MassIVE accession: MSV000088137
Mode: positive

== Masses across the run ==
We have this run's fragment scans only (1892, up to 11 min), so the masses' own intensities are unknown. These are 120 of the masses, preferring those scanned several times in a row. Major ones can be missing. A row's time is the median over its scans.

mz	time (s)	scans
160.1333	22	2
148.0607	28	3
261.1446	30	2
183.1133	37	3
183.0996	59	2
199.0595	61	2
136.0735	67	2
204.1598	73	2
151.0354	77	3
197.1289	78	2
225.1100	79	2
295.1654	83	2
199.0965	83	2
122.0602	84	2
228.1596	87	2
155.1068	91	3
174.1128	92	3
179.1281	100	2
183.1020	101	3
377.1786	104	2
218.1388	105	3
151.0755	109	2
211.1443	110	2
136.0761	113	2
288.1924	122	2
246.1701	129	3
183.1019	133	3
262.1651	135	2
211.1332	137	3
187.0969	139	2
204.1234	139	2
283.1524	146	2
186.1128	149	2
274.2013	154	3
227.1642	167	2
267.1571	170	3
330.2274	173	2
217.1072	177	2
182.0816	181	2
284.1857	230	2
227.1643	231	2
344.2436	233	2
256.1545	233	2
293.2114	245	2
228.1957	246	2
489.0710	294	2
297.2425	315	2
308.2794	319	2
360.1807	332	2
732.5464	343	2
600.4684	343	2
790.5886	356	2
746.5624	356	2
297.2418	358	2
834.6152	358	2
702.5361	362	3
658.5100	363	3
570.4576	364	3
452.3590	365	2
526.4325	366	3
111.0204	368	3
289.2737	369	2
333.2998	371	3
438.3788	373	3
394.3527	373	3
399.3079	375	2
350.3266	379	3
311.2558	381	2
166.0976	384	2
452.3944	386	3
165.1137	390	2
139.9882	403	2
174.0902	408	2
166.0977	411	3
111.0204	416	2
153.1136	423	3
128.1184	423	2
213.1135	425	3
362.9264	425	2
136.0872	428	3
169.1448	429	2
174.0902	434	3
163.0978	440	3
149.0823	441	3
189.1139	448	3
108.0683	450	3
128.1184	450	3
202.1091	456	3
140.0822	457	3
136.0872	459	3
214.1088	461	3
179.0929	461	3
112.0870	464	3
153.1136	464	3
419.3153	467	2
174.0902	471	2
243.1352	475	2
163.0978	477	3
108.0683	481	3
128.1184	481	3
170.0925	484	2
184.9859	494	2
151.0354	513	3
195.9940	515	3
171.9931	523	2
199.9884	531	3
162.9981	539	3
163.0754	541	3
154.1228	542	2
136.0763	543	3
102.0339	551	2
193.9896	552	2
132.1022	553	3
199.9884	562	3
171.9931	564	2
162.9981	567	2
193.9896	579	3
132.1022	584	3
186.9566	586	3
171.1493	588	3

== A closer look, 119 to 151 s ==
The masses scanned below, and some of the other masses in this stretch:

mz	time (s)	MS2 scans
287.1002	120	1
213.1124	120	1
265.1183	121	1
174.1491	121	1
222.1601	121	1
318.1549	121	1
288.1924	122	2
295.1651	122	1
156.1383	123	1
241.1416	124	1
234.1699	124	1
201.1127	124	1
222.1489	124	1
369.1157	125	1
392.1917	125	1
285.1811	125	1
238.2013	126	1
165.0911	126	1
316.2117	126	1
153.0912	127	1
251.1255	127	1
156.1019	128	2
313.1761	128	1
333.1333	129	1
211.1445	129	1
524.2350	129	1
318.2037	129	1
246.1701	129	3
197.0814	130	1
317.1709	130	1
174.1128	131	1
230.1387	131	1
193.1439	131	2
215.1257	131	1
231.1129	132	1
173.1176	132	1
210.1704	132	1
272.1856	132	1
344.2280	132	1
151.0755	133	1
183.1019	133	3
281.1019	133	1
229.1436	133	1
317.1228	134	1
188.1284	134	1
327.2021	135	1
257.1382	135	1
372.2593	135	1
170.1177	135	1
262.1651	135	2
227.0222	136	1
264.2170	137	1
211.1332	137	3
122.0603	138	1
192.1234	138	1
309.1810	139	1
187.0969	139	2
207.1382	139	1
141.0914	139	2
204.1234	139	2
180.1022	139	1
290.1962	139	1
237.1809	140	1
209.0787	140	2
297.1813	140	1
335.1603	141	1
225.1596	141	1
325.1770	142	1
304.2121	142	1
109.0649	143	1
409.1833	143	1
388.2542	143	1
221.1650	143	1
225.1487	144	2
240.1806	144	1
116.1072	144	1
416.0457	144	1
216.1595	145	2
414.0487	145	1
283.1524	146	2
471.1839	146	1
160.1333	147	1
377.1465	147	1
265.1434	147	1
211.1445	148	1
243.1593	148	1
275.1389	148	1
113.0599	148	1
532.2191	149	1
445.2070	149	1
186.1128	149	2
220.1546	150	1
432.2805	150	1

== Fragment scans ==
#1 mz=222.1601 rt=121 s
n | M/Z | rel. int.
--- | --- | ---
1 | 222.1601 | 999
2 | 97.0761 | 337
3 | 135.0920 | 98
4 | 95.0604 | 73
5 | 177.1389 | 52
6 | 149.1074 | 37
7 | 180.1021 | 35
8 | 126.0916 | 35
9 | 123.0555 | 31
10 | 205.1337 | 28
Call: Likely formula C12H19N3O ([M+H]+, ion C12H20N3O+).
Annotated peaks:
  m/z 95.0604 C5H7N2+ loss of C7H13NO
  m/z 97.0761 C5H9N2+ loss of C7H11NO
  m/z 123.0555 C6H7N2O+ loss of C6H13N
  m/z 126.0916 C7H12NO+ loss of C5H8N2
  m/z 135.0920 C8H11N2+ loss of C4H9NO
  m/z 149.1074 C9H13N2+ loss of C3H7NO
  m/z 177.1389 C11H17N2+ loss of CH3NO
  m/z 205.1337 C12H17N2O+ loss of NH3
  m/z 222.1601 C12H20N3O+ (precursor)

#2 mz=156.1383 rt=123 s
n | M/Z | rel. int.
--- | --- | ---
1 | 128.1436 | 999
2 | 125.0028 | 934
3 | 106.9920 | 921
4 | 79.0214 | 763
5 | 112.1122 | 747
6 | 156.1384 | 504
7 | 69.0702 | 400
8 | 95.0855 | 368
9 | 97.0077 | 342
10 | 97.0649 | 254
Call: The ion is C9H18NO+.
Annotated peaks:
  m/z 69.0702 C5H9+ loss of C4H9NO
  m/z 95.0855 C7H11+ loss of C2H7NO
  m/z 97.0649 C6H9O+ loss of C3H9N
  m/z 112.1122 C7H14N+ loss of C2H4O
  m/z 128.1436 C8H18N+ loss of CO
  m/z 156.1384 C9H18NO+ (precursor)

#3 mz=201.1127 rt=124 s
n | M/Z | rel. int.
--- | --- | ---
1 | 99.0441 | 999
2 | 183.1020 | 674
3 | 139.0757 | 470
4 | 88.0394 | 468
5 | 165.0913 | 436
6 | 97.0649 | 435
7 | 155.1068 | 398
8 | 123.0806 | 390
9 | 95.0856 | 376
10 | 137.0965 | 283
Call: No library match. Formula: undetermined. Precursor loses H2O to 183.1020, 2 H2O to 165.0913, CH2O2 to 155.1068, CH2O2 + H2O to 137.0965. Low-mass fragments fit 155.1068 C9H15O2+, 137.0965 C9H13O+, 123.0806 C8H11O+, 99.0441 C5H7O2+, 97.0649 C6H9O+, 95.0856 C7H11+.

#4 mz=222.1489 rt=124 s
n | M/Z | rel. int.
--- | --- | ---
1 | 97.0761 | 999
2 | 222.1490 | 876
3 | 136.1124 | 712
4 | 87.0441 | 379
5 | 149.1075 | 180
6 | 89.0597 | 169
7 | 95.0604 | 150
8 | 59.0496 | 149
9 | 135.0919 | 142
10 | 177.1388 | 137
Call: Best ion formula, uncertain: C13H20NO2+.

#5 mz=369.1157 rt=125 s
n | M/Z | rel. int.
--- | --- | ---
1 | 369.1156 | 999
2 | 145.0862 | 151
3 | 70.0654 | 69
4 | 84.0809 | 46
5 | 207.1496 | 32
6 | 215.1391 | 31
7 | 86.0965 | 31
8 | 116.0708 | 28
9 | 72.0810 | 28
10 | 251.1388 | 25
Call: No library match. Formula: undetermined. Low-mass fragments fit 145.0862 C7H13O3+, 116.0708 C5H10NO2+, 86.0965 C5H12N+, 84.0809 C5H10N+, 72.0810 C4H10N+, 70.0654 C4H8N+.

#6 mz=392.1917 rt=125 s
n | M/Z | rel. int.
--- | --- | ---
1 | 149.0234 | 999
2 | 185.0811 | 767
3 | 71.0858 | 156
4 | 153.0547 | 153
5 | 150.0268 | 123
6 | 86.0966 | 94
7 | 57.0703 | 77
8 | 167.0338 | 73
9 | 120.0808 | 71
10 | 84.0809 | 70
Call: Best ion formula, uncertain: C17H30NO9+.
Annotated peaks:
  m/z 57.0703 C4H9+
  m/z 71.0858 C5H11+
  m/z 149.0234 C8H5O3+
  m/z 153.0547 C8H9O3+
  m/z 167.0338 C8H7O4+
  m/z 185.0811 C9H13O4+

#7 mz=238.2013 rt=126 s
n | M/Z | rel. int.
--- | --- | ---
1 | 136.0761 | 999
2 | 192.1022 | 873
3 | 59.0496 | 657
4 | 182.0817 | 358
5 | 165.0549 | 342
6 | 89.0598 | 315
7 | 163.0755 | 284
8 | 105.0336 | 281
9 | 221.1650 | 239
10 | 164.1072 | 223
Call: Best ion formula, uncertain: C11H28NO4+. This scan alone may not settle the call. Much of the strong signal is not assigned to this ion.

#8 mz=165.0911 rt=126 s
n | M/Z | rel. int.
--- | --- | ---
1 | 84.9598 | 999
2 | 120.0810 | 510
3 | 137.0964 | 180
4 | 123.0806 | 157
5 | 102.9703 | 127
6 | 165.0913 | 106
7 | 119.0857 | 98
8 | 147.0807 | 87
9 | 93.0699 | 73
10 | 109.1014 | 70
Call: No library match. Formula: undetermined. Precursor loses CO to 137.0964, C2H2O to 123.0806. Low-mass fragments fit 137.0964 C9H13O+, 123.0806 C8H11O+, 120.0810 C8H10N+, 119.0857 C9H11+, 109.1014 C8H13+, 93.0699 C7H9+.

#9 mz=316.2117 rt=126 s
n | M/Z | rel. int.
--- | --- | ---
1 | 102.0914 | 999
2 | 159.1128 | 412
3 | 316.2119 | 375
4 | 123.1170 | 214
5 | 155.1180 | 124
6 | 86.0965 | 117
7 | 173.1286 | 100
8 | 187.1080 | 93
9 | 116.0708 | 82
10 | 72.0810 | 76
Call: Likely formula C16H29NO5 ([M+H]+, ion C16H30NO5+). This scan alone may not settle the call.
Structure candidates for C16H29NO5 [M+H]+, most likely first:
  COC(=O)CCC(=O)OCCN1C(C)(C)CC(O)CC1(C)C: 9%
  CC1(C)CC(OC(=O)CCCC(=O)O)CC(C)(C)N1CCO (in silico): 3%
  not listed: 88%
Annotated peaks:
  m/z 72.0810 C4H10N+
  m/z 86.0965 C5H12N+
  m/z 102.0914 C5H12NO+
  m/z 116.0708 C5H10NO2+
  m/z 123.1170 C9H15+ loss of C7H15NO5
  m/z 316.2119 C16H30NO5+ (precursor)

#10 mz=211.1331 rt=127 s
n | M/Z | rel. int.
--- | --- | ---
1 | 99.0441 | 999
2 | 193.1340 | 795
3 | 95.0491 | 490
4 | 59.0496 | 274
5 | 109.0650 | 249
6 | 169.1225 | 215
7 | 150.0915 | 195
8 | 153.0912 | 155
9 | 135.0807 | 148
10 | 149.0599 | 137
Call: Likely formula C12H18O3 ([M+H]+, ion C12H19O3+).
Annotated peaks:
  m/z 59.0496 C3H7O+ loss of C9H12O2
  m/z 95.0491 C6H7O+ loss of C6H12O2
  m/z 99.0441 C5H7O2+ loss of C7H12O
  m/z 109.0650 C7H9O+ loss of C5H10O2
  m/z 135.0807 C9H11O+ loss of C3H8O2
  m/z 149.0599 C9H9O2+
  m/z 153.0912 C9H13O2+ loss of C3H6O
  m/z 169.1225 C10H17O2+ loss of C2H2O

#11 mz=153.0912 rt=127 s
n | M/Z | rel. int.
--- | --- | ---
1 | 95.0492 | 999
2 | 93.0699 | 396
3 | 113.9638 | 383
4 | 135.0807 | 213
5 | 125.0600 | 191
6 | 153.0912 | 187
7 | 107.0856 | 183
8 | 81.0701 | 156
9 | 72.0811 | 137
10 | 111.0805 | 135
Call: Likely formula C9H12O2 ([M+H]+, ion C9H13O2+).
Annotated peaks:
  m/z 81.0701 C6H9+ loss of C3H4O2
  m/z 93.0699 C7H9+ loss of C2H4O2
  m/z 95.0492 C6H7O+ loss of C3H6O
  m/z 107.0856 C8H11+ loss of CH2O2
  m/z 111.0805 C7H11O+ loss of C2H2O
  m/z 125.0600 C7H9O2+ loss of C2H4
  m/z 135.0807 C9H11O+ loss of H2O
  m/z 153.0912 C9H13O2+ (precursor)

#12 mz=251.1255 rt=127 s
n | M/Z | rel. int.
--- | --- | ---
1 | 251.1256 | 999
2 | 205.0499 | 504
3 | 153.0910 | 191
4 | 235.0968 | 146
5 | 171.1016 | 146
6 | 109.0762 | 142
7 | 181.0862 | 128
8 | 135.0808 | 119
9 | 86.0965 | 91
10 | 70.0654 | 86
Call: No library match. Formula: undetermined. Low-mass fragments fit 109.0762 C6H9N2+, 86.0965 C5H12N+, 70.0654 C4H8N+.

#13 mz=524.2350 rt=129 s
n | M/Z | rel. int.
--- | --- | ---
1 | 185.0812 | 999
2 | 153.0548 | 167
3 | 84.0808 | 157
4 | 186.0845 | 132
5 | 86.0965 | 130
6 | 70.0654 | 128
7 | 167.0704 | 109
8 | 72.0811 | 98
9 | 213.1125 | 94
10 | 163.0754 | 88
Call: Likely formula C22H34O13 ([M+NH4]+, ion C22H38NO13+). This scan alone may not settle the call.
Annotated peaks:
  m/z 153.0548 C8H9O3+
  m/z 163.0754 C10H11O2+
  m/z 167.0704 C9H11O3+
  m/z 185.0812 C9H13O4+
  m/z 213.1125 C11H17O4+

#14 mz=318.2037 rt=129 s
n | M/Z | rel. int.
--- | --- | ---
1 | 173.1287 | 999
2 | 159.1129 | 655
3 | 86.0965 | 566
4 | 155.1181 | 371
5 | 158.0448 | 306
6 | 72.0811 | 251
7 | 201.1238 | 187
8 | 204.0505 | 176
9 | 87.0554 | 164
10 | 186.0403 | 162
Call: Likely formula C14H27N3O5 ([M+H]+, ion C14H28N3O5+). Likely class: Carboxylic acids and derivatives. This scan alone may not settle the call.
Structure candidates for C14H27N3O5 [M+H]+, most likely first:
  Ser-Val-Leu, CC(C)CC(NC(=O)C(NC(=O)C(N)CO)C(C)C)C(=O)O: 6%
  Ser-Val-Ile, CCC(C)C(NC(=O)C(NC(=O)C(N)CO)C(C)C)C(=O)O: 4%
  not listed: 90%
Annotated peaks:
  m/z 72.0811 C4H10N+
  m/z 86.0965 C5H12N+
  m/z 87.0554 C3H7N2O+
  m/z 155.1181 C8H15N2O+ loss of C6H13NO4
  m/z 158.0448 C6H8NO4+ loss of C8H20N2O
  m/z 159.1129 C7H15N2O2+ loss of C7H13NO3
  m/z 173.1287 C8H17N2O2+ loss of C6H11NO3
  m/z 201.1238 C9H17N2O3+ loss of C5H11NO2

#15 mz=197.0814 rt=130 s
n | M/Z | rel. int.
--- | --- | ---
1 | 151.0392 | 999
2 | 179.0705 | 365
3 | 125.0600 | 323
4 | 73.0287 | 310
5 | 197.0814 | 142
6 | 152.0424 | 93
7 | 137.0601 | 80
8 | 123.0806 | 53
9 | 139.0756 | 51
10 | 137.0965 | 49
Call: Tentatively beta-Hydroxypropiovanillone, COc1cc(C(=O)CCO)ccc1O (C10H12O4, [M+H]+). Likely class: Organooxygen compounds.
Structure candidates for C10H12O4 [M+H]+, most likely first:
  beta-Hydroxypropiovanillone, COc1cc(C(=O)CCO)ccc1O: 55%
  3-hydroxy-1-(3-hydroxy-4-methoxyphenyl)propan-1-one, COc1ccc(C(=O)CCO)cc1O: 3%
  not listed: 42%
Annotated peaks:
  m/z 73.0287 C3H5O2+ loss of C7H8O2
  m/z 123.0806 C8H11O+ loss of C2H2O3
  m/z 125.0600 C7H9O2+ loss of C3H4O2
  m/z 137.0601 C8H9O2+ loss of C2H4O2
  m/z 139.0756 C8H11O2+ loss of C2H2O2
  m/z 151.0392 C8H7O3+ loss of C2H6O
  m/z 179.0705 C10H11O3+ loss of H2O
  m/z 197.0814 C10H13O4+ (precursor)

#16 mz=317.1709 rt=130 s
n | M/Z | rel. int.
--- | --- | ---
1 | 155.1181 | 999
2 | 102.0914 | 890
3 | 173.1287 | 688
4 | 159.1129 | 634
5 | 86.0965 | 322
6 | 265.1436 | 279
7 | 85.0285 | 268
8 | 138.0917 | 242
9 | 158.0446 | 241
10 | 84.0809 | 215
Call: Best ion formula, uncertain: C14H25N2O6+.
Annotated peaks:
  m/z 84.0809 C5H10N+
  m/z 85.0285 C4H5O2+
  m/z 86.0965 C5H12N+
  m/z 102.0914 C5H12NO+
  m/z 138.0917 C8H12NO+ loss of C6H13NO5
  m/z 155.1181 C8H15N2O+ loss of C6H10O5
  m/z 158.0446 C6H8NO4+ loss of C8H17NO2
  m/z 159.1129 C7H15N2O2+ loss of C7H10O4
  m/z 173.1287 C8H17N2O2+ loss of C6H8O4

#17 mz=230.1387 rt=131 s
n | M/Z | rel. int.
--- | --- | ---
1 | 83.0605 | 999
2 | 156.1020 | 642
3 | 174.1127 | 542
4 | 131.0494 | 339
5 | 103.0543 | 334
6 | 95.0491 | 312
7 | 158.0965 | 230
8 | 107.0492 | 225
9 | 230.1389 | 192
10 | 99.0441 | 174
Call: The ion is C11H20NO4+. This scan alone may not settle the call.
Annotated peaks:
  m/z 95.0491 C6H7O+ loss of C5H13NO3
  m/z 99.0441 C5H7O2+ loss of C6H13NO2
  m/z 103.0543 C8H7+
  m/z 107.0492 C7H7O+
  m/z 131.0494 C9H7O+
  m/z 156.1020 C8H14NO2+ loss of C3H6O2
  m/z 158.0965 C11H12N+
  m/z 174.1127 C8H16NO3+ loss of C3H4O
  m/z 230.1389 C11H20NO4+ (precursor)

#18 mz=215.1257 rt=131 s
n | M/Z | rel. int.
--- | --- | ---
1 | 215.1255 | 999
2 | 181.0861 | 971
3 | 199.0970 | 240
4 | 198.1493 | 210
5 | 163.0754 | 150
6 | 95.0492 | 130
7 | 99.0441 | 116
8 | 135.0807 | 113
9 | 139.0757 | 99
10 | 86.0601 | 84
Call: The ion is C9H20NaO4+. This ion alone may not settle the call. Much of the strong signal is not assigned to this ion.

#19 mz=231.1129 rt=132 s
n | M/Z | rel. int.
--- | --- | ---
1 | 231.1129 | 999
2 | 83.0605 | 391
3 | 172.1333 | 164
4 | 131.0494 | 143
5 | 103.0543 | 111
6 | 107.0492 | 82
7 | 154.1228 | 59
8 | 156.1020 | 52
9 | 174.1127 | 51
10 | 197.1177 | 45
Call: Likely formula C13H14N2O2 ([M+H]+, ion C13H15N2O2+).
Structure candidates for C13H14N2O2 [M+H]+, most likely first:
  2-(2-methylimidazol-1-yl)-3-phenylpropanoic acid, Cc1nccn1C(Cc1ccccc1)C(=O)O: 7%
  2-(4-methylimidazol-1-yl)-3-phenylpropanoic acid, Cc1cn(C(Cc2ccccc2)C(=O)O)cn1: 5%
  not listed: 88%
Annotated peaks:
  m/z 83.0605 C4H7N2+ loss of C9H8O2
  m/z 103.0543 C8H7+ loss of C5H8N2O2
  m/z 107.0492 C7H7O+ loss of C6H8N2O
  m/z 131.0494 C9H7O+ loss of C4H8N2O
  m/z 231.1129 C13H15N2O2+ (precursor)

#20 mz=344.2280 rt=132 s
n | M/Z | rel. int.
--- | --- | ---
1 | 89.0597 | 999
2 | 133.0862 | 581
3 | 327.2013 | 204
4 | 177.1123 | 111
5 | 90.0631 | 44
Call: Best structure, with high confidence: heptaethylene glycol, OCCOCCOCCOCCOCCOCCOCCO (C14H30O8, [M+NH4]+). Likely class: Organooxygen compounds.
Structure candidates for C14H30O8 [M+NH4]+, most likely first:
  heptaethylene glycol, OCCOCCOCCOCCOCCOCCOCCO: 96%
  not listed: 4%
Annotated peaks:
  m/z 89.0597 C4H9O2+
  m/z 133.0862 C6H13O3+
  m/z 177.1123 C8H17O4+
  m/z 327.2013 C14H31O8+ loss of NH3

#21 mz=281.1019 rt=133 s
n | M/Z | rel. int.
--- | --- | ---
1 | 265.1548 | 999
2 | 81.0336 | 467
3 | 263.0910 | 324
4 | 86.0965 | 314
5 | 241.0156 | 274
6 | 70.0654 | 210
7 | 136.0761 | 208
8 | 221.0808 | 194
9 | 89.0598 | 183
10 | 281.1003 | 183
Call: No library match. Formula: undetermined. Precursor loses H2O to 263.0910, C2H4O2 to 221.0808. Low-mass fragments fit 136.0761 C8H10NO+, 89.0598 C4H9O2+, 86.0965 C5H12N+, 81.0336 C5H5O+, 70.0654 C4H8N+.

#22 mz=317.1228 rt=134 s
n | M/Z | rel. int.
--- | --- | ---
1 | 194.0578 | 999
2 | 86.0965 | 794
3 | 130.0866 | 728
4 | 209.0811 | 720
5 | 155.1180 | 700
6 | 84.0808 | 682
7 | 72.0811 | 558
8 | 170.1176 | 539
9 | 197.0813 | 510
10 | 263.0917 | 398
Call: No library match. Formula: undetermined. Precursor loses 3 H2O to 263.0917. Low-mass fragments fit 155.1180 C8H15N2O+, 130.0866 C6H12NO2+, 86.0965 C5H12N+, 84.0808 C5H10N+, 72.0811 C4H10N+.

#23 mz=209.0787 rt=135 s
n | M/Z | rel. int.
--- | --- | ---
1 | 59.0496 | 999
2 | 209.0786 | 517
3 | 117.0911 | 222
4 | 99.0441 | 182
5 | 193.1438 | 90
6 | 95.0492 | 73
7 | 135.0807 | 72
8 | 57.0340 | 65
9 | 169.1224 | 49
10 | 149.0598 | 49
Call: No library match. Formula: undetermined. Low-mass fragments fit 117.0911 C6H13O2+, 99.0441 C5H7O2+, 95.0492 C6H7O+, 59.0496 C3H7O+, 57.0340 C3H5O+.

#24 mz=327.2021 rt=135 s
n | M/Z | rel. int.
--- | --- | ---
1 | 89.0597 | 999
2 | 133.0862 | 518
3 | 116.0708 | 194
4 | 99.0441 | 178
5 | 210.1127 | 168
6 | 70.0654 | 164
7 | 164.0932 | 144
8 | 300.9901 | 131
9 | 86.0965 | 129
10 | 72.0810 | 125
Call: Appears at about the same time as scan 20, and the two masses fit one molecule, C14H30O8, as [M+NH4]+ there and [M+H]+ here. From this scan alone: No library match. Formula: undetermined. Low-mass fragments fit 164.0932 C7H10N5+, 133.0862 C6H13O3+, 116.0708 C5H10NO2+, 99.0441 C5H7O2+, 89.0597 C4H9O2+, 86.0965 C5H12N+, 72.0810 C4H10N+, 70.0654 C4H8N+.

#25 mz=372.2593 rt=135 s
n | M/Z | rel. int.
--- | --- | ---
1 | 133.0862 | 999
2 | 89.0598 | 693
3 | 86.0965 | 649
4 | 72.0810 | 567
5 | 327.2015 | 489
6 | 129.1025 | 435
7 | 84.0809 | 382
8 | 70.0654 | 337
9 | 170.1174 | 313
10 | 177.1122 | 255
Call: The ion is C16H38NO8+. Likely class: Organooxygen compounds. This scan alone may not settle the call.
Annotated peaks:
  m/z 89.0598 C4H9O2+
  m/z 133.0862 C6H13O3+
  m/z 170.1174 C9H16NO2+
  m/z 177.1122 C8H17O4+
  m/z 327.2015 C14H31O8+ loss of C2H7N

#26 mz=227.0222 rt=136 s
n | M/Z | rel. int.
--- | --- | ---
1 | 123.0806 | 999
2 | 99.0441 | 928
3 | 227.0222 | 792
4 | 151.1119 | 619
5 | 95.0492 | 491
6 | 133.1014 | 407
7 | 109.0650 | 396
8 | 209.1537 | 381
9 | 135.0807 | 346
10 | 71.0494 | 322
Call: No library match. Formula: undetermined. Low-mass fragments fit 99.0441 C5H7O2+, 95.0492 C6H7O+, 71.0494 C4H7O+.

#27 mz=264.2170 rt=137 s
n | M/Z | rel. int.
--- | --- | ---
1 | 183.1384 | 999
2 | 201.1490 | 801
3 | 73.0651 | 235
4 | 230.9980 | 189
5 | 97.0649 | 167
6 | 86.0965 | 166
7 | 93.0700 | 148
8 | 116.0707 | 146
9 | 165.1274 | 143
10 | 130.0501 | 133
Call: Likely formula C13H26O4 ([M+NH4]+, ion C13H30NO4+).
Annotated peaks:
  m/z 73.0651 C4H9O+ loss of C9H21NO3
  m/z 93.0700 C7H9+
  m/z 97.0649 C6H9O+
  m/z 165.1274 C11H17O+
  m/z 183.1384 C11H19O2+
  m/z 201.1490 C11H21O3+

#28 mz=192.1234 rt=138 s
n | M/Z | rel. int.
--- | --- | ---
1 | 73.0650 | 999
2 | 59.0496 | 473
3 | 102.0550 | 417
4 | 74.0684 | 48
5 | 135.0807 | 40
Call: Likely formula C8H17NO4 ([M+H]+, ion C8H18NO4+). Likely class: Carboxylic acids and derivatives.
Structure candidates for C8H17NO4 [M+H]+, most likely first:
  1-(1-methoxypropan-2-yloxy)propan-2-yl carbamate, COCC(C)OCC(C)OC(N)=O: 14%
  2-(2-methoxypropoxy)propyl carbamate, COC(C)COC(C)COC(N)=O: 3%
  not listed: 83%
Annotated peaks:
  m/z 59.0496 C3H7O+ loss of C5H11NO3
  m/z 73.0650 C4H9O+ loss of C4H9NO3
  m/z 102.0550 C4H8NO2+ loss of C4H10O2

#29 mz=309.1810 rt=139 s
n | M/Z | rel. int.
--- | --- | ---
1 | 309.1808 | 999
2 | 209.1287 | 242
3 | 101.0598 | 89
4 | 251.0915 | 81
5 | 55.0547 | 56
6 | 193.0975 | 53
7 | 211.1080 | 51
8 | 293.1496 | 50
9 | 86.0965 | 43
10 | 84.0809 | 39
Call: Likely formula C16H24N2O4 ([M+H]+, ion C16H25N2O4+). This scan alone may not settle the call.
Annotated peaks:
  m/z 55.0547 C4H7+
  m/z 84.0809 C5H10N+
  m/z 86.0965 C5H12N+
  m/z 101.0598 C5H9O2+
  m/z 193.0975 C10H13N2O2+ loss of C6H12O2
  m/z 209.1287 C11H17N2O2+ loss of C5H8O2
  m/z 211.1080 C10H15N2O3+ loss of C6H10O
  m/z 293.1496 C15H21N2O4+ loss of CH4
  m/z 309.1808 C16H25N2O4+ (precursor)

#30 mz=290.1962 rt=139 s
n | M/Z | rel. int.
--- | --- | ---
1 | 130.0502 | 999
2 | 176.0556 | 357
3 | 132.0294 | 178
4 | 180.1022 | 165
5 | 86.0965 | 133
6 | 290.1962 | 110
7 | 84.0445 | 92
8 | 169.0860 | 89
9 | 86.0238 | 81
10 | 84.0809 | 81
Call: Best ion formula, uncertain: C14H28NO5+. This scan alone may not settle the call.
Annotated peaks:
  m/z 84.0445 C4H6NO+
  m/z 84.0809 C5H10N+
  m/z 86.0238 C3H4NO2+
  m/z 86.0965 C5H12N+
  m/z 130.0502 C5H8NO3+ loss of C9H20O2
  m/z 132.0294 C4H6NO4+ loss of C10H22O
  m/z 176.0556 C6H10NO5+ loss of C8H18
  m/z 290.1962 C14H28NO5+ (precursor)

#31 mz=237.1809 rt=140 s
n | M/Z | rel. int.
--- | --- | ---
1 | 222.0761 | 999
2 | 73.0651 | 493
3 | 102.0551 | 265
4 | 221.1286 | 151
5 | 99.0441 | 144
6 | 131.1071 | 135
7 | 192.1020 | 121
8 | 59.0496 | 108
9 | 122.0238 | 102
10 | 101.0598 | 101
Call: Best ion formula, uncertain: C10H25N2O4+. This scan alone may not settle the call.

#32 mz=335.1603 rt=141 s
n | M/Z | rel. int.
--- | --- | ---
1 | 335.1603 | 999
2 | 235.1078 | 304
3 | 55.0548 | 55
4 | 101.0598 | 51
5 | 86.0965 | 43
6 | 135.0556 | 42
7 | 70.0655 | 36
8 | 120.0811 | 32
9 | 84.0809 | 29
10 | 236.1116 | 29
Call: Likely formula C17H22N2O5 ([M+H]+, ion C17H23N2O5+). This scan alone may not settle the call.
Annotated peaks:
  m/z 55.0548 C4H7+
  m/z 70.0655 C4H8N+
  m/z 84.0809 C5H10N+
  m/z 86.0965 C5H12N+
  m/z 101.0598 C5H9O2+
  m/z 120.0811 C8H10N+
  m/z 135.0556 C7H7N2O+
  m/z 235.1078 C12H15N2O3+ loss of C5H8O2
  m/z 335.1603 C17H23N2O5+ (precursor)

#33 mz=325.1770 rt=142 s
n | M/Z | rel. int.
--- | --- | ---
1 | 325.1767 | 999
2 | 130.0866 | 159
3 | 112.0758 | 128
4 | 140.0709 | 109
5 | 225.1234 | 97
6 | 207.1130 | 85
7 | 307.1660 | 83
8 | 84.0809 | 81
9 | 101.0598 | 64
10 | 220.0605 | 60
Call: Best ion formula, uncertain: C16H25N2O5+.
Annotated peaks:
  m/z 84.0809 C5H10N+
  m/z 101.0598 C5H9O2+
  m/z 112.0758 C6H10NO+
  m/z 130.0866 C6H12NO2+ loss of C10H13NO3
  m/z 140.0709 C7H10NO2+ loss of C9H15NO3
  m/z 207.1130 C11H15N2O2+ loss of C5H10O3
  m/z 225.1234 C11H17N2O3+ loss of C5H8O2
  m/z 307.1660 C16H23N2O4+ loss of H2O
  m/z 325.1767 C16H25N2O5+ (precursor)

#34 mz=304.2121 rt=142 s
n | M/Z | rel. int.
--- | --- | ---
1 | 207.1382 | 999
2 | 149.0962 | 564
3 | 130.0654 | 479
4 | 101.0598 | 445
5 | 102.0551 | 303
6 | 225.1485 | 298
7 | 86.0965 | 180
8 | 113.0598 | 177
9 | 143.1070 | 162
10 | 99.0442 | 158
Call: Best ion formula, uncertain: C15H30NO5+.
Annotated peaks:
  m/z 99.0442 C5H7O2+
  m/z 101.0598 C5H9O2+
  m/z 113.0598 C6H9O2+ loss of C9H21NO3
  m/z 143.1070 C8H15O2+ loss of C7H15NO3
  m/z 149.0962 C10H13O+
  m/z 207.1382 C13H19O2+
  m/z 225.1485 C13H21O3+

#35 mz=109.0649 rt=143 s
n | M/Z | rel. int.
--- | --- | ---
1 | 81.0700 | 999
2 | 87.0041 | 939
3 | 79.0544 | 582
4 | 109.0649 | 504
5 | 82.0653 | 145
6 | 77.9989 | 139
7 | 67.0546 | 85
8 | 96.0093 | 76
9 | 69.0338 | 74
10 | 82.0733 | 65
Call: The ion is C7H9O+. May be an in-source fragment.
Annotated peaks:
  m/z 67.0546 C5H7+ loss of C2H2O
  m/z 69.0338 C4H5O+ loss of C3H4
  m/z 79.0544 C6H7+ loss of CH2O
  m/z 81.0700 C6H9+ loss of CO
  m/z 109.0649 C7H9O+ (precursor)

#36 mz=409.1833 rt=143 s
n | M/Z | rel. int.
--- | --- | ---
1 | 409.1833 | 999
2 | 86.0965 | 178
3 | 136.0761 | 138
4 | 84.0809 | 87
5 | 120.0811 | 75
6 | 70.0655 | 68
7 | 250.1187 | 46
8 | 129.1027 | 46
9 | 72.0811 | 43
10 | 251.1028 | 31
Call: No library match. Candidate ion formulas, none certain: C17H25N6O6+ 0.13. Low-mass fragments fit 136.0761 C8H10NO+, 129.1027 C6H13N2O+, 120.0811 C8H10N+, 86.0965 C5H12N+, 84.0809 C5H10N+, 72.0811 C4H10N+, 70.0655 C4H8N+.

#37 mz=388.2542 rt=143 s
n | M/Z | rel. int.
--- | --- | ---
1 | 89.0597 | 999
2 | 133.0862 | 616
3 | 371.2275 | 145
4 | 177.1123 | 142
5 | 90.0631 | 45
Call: [M+NH4]+ of C16H34O9, probably Octaethylene glycol, OCCOCCOCCOCCOCCOCCOCCOCCO. Likely class: Organooxygen compounds.
Structure candidates for C16H34O9 [M+NH4]+, most likely first:
  Octaethylene glycol, OCCOCCOCCOCCOCCOCCOCCOCCO: 90%
  not listed: 10%
Annotated peaks:
  m/z 89.0597 C4H9O2+
  m/z 133.0862 C6H13O3+
  m/z 177.1123 C8H17O4+
  m/z 371.2275 C16H35O9+ loss of NH3

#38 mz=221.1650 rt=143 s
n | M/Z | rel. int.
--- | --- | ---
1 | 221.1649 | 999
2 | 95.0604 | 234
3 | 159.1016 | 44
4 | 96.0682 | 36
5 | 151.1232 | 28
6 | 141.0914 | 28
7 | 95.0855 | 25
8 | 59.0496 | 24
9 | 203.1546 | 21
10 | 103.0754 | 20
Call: Likely formula C13H20N2O ([M+H]+, ion C13H21N2O+).
Annotated peaks:
  m/z 59.0496 C3H7O+ loss of C10H14N2
  m/z 95.0604 C5H7N2+ loss of C8H14O
  m/z 95.0855 C7H11+ loss of C6H10N2O
  m/z 151.1232 C9H15N2+ loss of C4H6O
  m/z 203.1546 C13H19N2+ loss of H2O
  m/z 221.1649 C13H21N2O+ (precursor)

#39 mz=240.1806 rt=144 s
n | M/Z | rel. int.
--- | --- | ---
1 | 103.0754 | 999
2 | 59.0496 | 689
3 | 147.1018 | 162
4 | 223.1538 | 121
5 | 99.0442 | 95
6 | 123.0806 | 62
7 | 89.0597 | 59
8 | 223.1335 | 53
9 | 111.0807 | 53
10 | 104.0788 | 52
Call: [M+NH4]+ of C10H22O5, probably Tetraglyme, COCCOCCOCCOCCOC.
Structure candidates for C10H22O5 [M+NH4]+, most likely first:
  Tetraglyme, COCCOCCOCCOCCOC: 79%
  not listed: 21%
Annotated peaks:
  m/z 59.0496 C3H7O+
  m/z 89.0597 C4H9O2+
  m/z 99.0442 C5H7O2+
  m/z 103.0754 C5H11O2+
  m/z 111.0807 C7H11O+
  m/z 123.0806 C8H11O+
  m/z 147.1018 C7H15O3+
  m/z 223.1538 C10H23O5+ loss of NH3

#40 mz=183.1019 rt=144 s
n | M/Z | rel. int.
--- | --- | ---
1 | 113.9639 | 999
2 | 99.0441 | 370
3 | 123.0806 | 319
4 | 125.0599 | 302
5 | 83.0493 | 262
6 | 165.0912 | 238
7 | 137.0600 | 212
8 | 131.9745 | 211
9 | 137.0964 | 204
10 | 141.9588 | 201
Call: Likely formula C10H14O3 ([M+H]+, ion C10H15O3+).
Annotated peaks:
  m/z 83.0493 C5H7O+ loss of C5H8O2
  m/z 99.0441 C5H7O2+ loss of C5H8O
  m/z 123.0806 C8H11O+ loss of C2H4O2
  m/z 125.0599 C7H9O2+ loss of C3H6O
  m/z 137.0600 C8H9O2+ loss of C2H6O
  m/z 137.0964 C9H13O+ loss of CH2O2
  m/z 165.0912 C10H13O2+ loss of H2O

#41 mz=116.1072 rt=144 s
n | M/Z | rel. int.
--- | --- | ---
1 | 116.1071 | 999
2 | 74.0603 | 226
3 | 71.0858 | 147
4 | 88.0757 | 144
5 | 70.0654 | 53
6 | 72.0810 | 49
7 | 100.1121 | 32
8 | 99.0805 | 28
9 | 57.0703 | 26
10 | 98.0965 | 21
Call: The ion is C6H14NO+. Likely class: Fatty Acyls.
Annotated peaks:
  m/z 57.0703 C4H9+ loss of C2H5NO
  m/z 70.0654 C4H8N+ loss of C2H6O
  m/z 71.0858 C5H11+ loss of CH3NO
  m/z 72.0810 C4H10N+ loss of C2H4O
  m/z 74.0603 C3H8NO+ loss of C3H6
  m/z 88.0757 C4H10NO+ loss of C2H4
  m/z 98.0965 C6H12N+ loss of H2O
  m/z 99.0805 C6H11O+ loss of NH3
  m/z 116.1071 C6H14NO+ (precursor)

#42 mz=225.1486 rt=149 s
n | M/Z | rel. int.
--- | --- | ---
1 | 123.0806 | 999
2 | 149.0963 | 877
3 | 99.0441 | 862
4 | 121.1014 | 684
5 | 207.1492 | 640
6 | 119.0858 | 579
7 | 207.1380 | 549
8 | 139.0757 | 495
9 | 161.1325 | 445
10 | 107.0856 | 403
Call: The ion is C13H21O3+.
Annotated peaks:
  m/z 99.0441 C5H7O2+ loss of C8H14O
  m/z 107.0856 C8H11+ loss of C5H10O3
  m/z 119.0858 C9H11+ loss of C4H10O3
  m/z 121.1014 C9H13+ loss of C4H8O3
  m/z 123.0806 C8H11O+ loss of C5H10O2
  m/z 139.0757 C8H11O2+ loss of C5H10O
  m/z 149.0963 C10H13O+ loss of C3H8O2
  m/z 161.1325 C12H17+ loss of CH2O2 + H2O
  m/z 207.1380 C13H19O2+ loss of H2O

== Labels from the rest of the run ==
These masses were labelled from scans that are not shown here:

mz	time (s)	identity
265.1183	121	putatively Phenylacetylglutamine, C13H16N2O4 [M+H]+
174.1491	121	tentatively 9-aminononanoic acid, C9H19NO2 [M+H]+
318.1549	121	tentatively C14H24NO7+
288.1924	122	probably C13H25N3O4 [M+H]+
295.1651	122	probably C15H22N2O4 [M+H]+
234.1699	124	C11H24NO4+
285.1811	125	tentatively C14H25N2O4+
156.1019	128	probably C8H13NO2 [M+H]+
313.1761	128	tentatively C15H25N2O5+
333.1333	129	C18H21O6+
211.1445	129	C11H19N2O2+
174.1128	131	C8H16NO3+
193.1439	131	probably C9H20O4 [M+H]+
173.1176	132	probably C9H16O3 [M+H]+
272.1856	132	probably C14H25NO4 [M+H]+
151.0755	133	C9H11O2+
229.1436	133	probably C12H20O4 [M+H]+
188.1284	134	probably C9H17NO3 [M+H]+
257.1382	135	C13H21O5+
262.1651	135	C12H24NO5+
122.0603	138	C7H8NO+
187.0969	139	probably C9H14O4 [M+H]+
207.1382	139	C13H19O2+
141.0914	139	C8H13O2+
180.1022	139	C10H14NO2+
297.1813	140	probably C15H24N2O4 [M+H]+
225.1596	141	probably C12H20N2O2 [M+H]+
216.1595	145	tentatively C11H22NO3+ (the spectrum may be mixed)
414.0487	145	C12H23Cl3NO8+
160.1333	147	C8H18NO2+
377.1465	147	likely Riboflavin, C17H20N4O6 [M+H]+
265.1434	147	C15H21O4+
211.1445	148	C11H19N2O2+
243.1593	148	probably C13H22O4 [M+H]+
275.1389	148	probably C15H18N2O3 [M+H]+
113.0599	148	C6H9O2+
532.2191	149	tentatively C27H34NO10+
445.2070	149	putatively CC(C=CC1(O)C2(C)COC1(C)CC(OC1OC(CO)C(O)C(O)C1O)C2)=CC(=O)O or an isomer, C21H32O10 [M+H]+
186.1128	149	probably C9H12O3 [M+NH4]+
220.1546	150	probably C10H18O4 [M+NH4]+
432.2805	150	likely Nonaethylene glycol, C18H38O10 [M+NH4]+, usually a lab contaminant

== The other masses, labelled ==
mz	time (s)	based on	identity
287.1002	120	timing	probably [M+Na]+ of the molecule that gives 265.1183 (putatively Phenylacetylglutamine)
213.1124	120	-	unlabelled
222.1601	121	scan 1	probably C12H19N3O [M+H]+
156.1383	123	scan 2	C9H18NO+
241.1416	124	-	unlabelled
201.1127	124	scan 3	unlabelled
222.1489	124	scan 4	tentatively C13H20NO2+
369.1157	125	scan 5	unlabelled
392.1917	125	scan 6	tentatively C17H30NO9+
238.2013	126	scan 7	tentatively C11H28NO4+ (the spectrum may be mixed)
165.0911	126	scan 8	unlabelled
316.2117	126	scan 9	probably C16H29NO5 [M+H]+
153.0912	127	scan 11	probably C9H12O2 [M+H]+
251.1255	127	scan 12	unlabelled
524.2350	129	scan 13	probably C22H34O13 [M+NH4]+
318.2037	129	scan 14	probably C14H27N3O5 [M+H]+
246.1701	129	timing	probably [M+NH4]+ of the molecule that gives 229.1436 (C12H20O4)
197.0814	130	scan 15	tentatively beta-Hydroxypropiovanillone, C10H12O4 [M+H]+
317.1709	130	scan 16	tentatively C14H25N2O6+
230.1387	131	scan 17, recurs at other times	probably C11H20NO4+ (perhaps background, or a peak's tail)
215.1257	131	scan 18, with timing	probably [M+Na]+ of the molecule that gives 193.1439 (C9H20O4)
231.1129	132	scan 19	probably C13H14N2O2 [M+H]+
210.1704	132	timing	probably [M+NH4]+ of the molecule that gives 193.1439 (C9H20O4)
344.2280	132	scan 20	heptaethylene glycol, C14H30O8 [M+NH4]+, usually a lab contaminant
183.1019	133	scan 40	probably C10H14O3 [M+H]+
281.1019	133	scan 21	unlabelled
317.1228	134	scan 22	unlabelled
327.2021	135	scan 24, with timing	probably [M+H]+ of the molecule that gives 344.2280 (heptaethylene glycol), usually a lab contaminant
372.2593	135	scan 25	probably C16H38NO8+
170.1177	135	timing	probably [M+H-H2O]+ of the molecule that gives 188.1284 (C9H17NO3)
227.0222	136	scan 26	unlabelled
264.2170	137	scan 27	probably C13H26O4 [M+NH4]+
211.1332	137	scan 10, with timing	probably [M+H-H2O]+ of the molecule that gives 229.1436 (C12H20O4)
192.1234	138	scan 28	probably C8H17NO4 [M+H]+
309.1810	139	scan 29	probably C16H24N2O4 [M+H]+
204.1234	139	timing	probably [M+NH4]+ of the molecule that gives 187.0969 (C9H14O4)
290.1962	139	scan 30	tentatively C14H28NO5+
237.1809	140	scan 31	tentatively C10H25N2O4+
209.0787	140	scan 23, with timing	probably [M+Na]+ of the molecule that gives 187.0969 (C9H14O4)
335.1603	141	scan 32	probably C17H22N2O5 [M+H]+
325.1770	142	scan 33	tentatively C16H25N2O5+
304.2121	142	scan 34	tentatively C15H30NO5+
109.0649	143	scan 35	probably C7H9O+
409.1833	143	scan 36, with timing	probably [M+K]+ of the molecule that gives 388.2542 (likely Octaethylene glycol), usually a lab contaminant
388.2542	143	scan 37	likely Octaethylene glycol, C16H34O9 [M+NH4]+, usually a lab contaminant
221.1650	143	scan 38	probably C13H20N2O [M+H]+
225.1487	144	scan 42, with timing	probably [M+H-H2O]+ of the molecule that gives 243.1593 (C13H22O4)
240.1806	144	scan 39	likely Tetraglyme, C10H22O5 [M+NH4]+, usually a lab contaminant
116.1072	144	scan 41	C6H14NO+
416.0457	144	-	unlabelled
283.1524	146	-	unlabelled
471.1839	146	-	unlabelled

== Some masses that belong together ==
- At 121 s, 2 masses probably come from one molecule, putatively Phenylacetylglutamine (C13H16N2O4): 265.1183 [M+H]+ and 287.1002 [M+Na]+.
- At 131 s, 3 masses probably come from one molecule, C9H20O4: 193.1439 [M+H]+, 215.1257 [M+Na]+ and 210.1704 [M+NH4]+.
- At 132 s, 2 masses probably come from one molecule, heptaethylene glycol (C14H30O8), usually a lab contaminant: 344.2280 [M+NH4]+ and 327.2021 [M+H]+.
- At 133 s, 3 masses probably come from one molecule, C12H20O4: 229.1436 [M+H]+, 246.1701 [M+NH4]+ and 211.1332 [M+H-H2O]+.
- At 134 s, 2 masses probably come from one molecule, C9H17NO3: 188.1284 [M+H]+ and 170.1177 [M+H-H2O]+.
- At 139 s, 3 masses probably come from one molecule, C9H14O4: 187.0969 [M+H]+, 209.0787 [M+Na]+ and 204.1234 [M+NH4]+.
- At 143 s, 2 masses probably come from one molecule, likely Octaethylene glycol (C16H34O9), usually a lab contaminant: 388.2542 [M+NH4]+ and 409.1833 [M+K]+.
- At 148 s, 2 masses probably come from one molecule, C13H22O4: 243.1593 [M+H]+ and 225.1487 [M+H-H2O]+.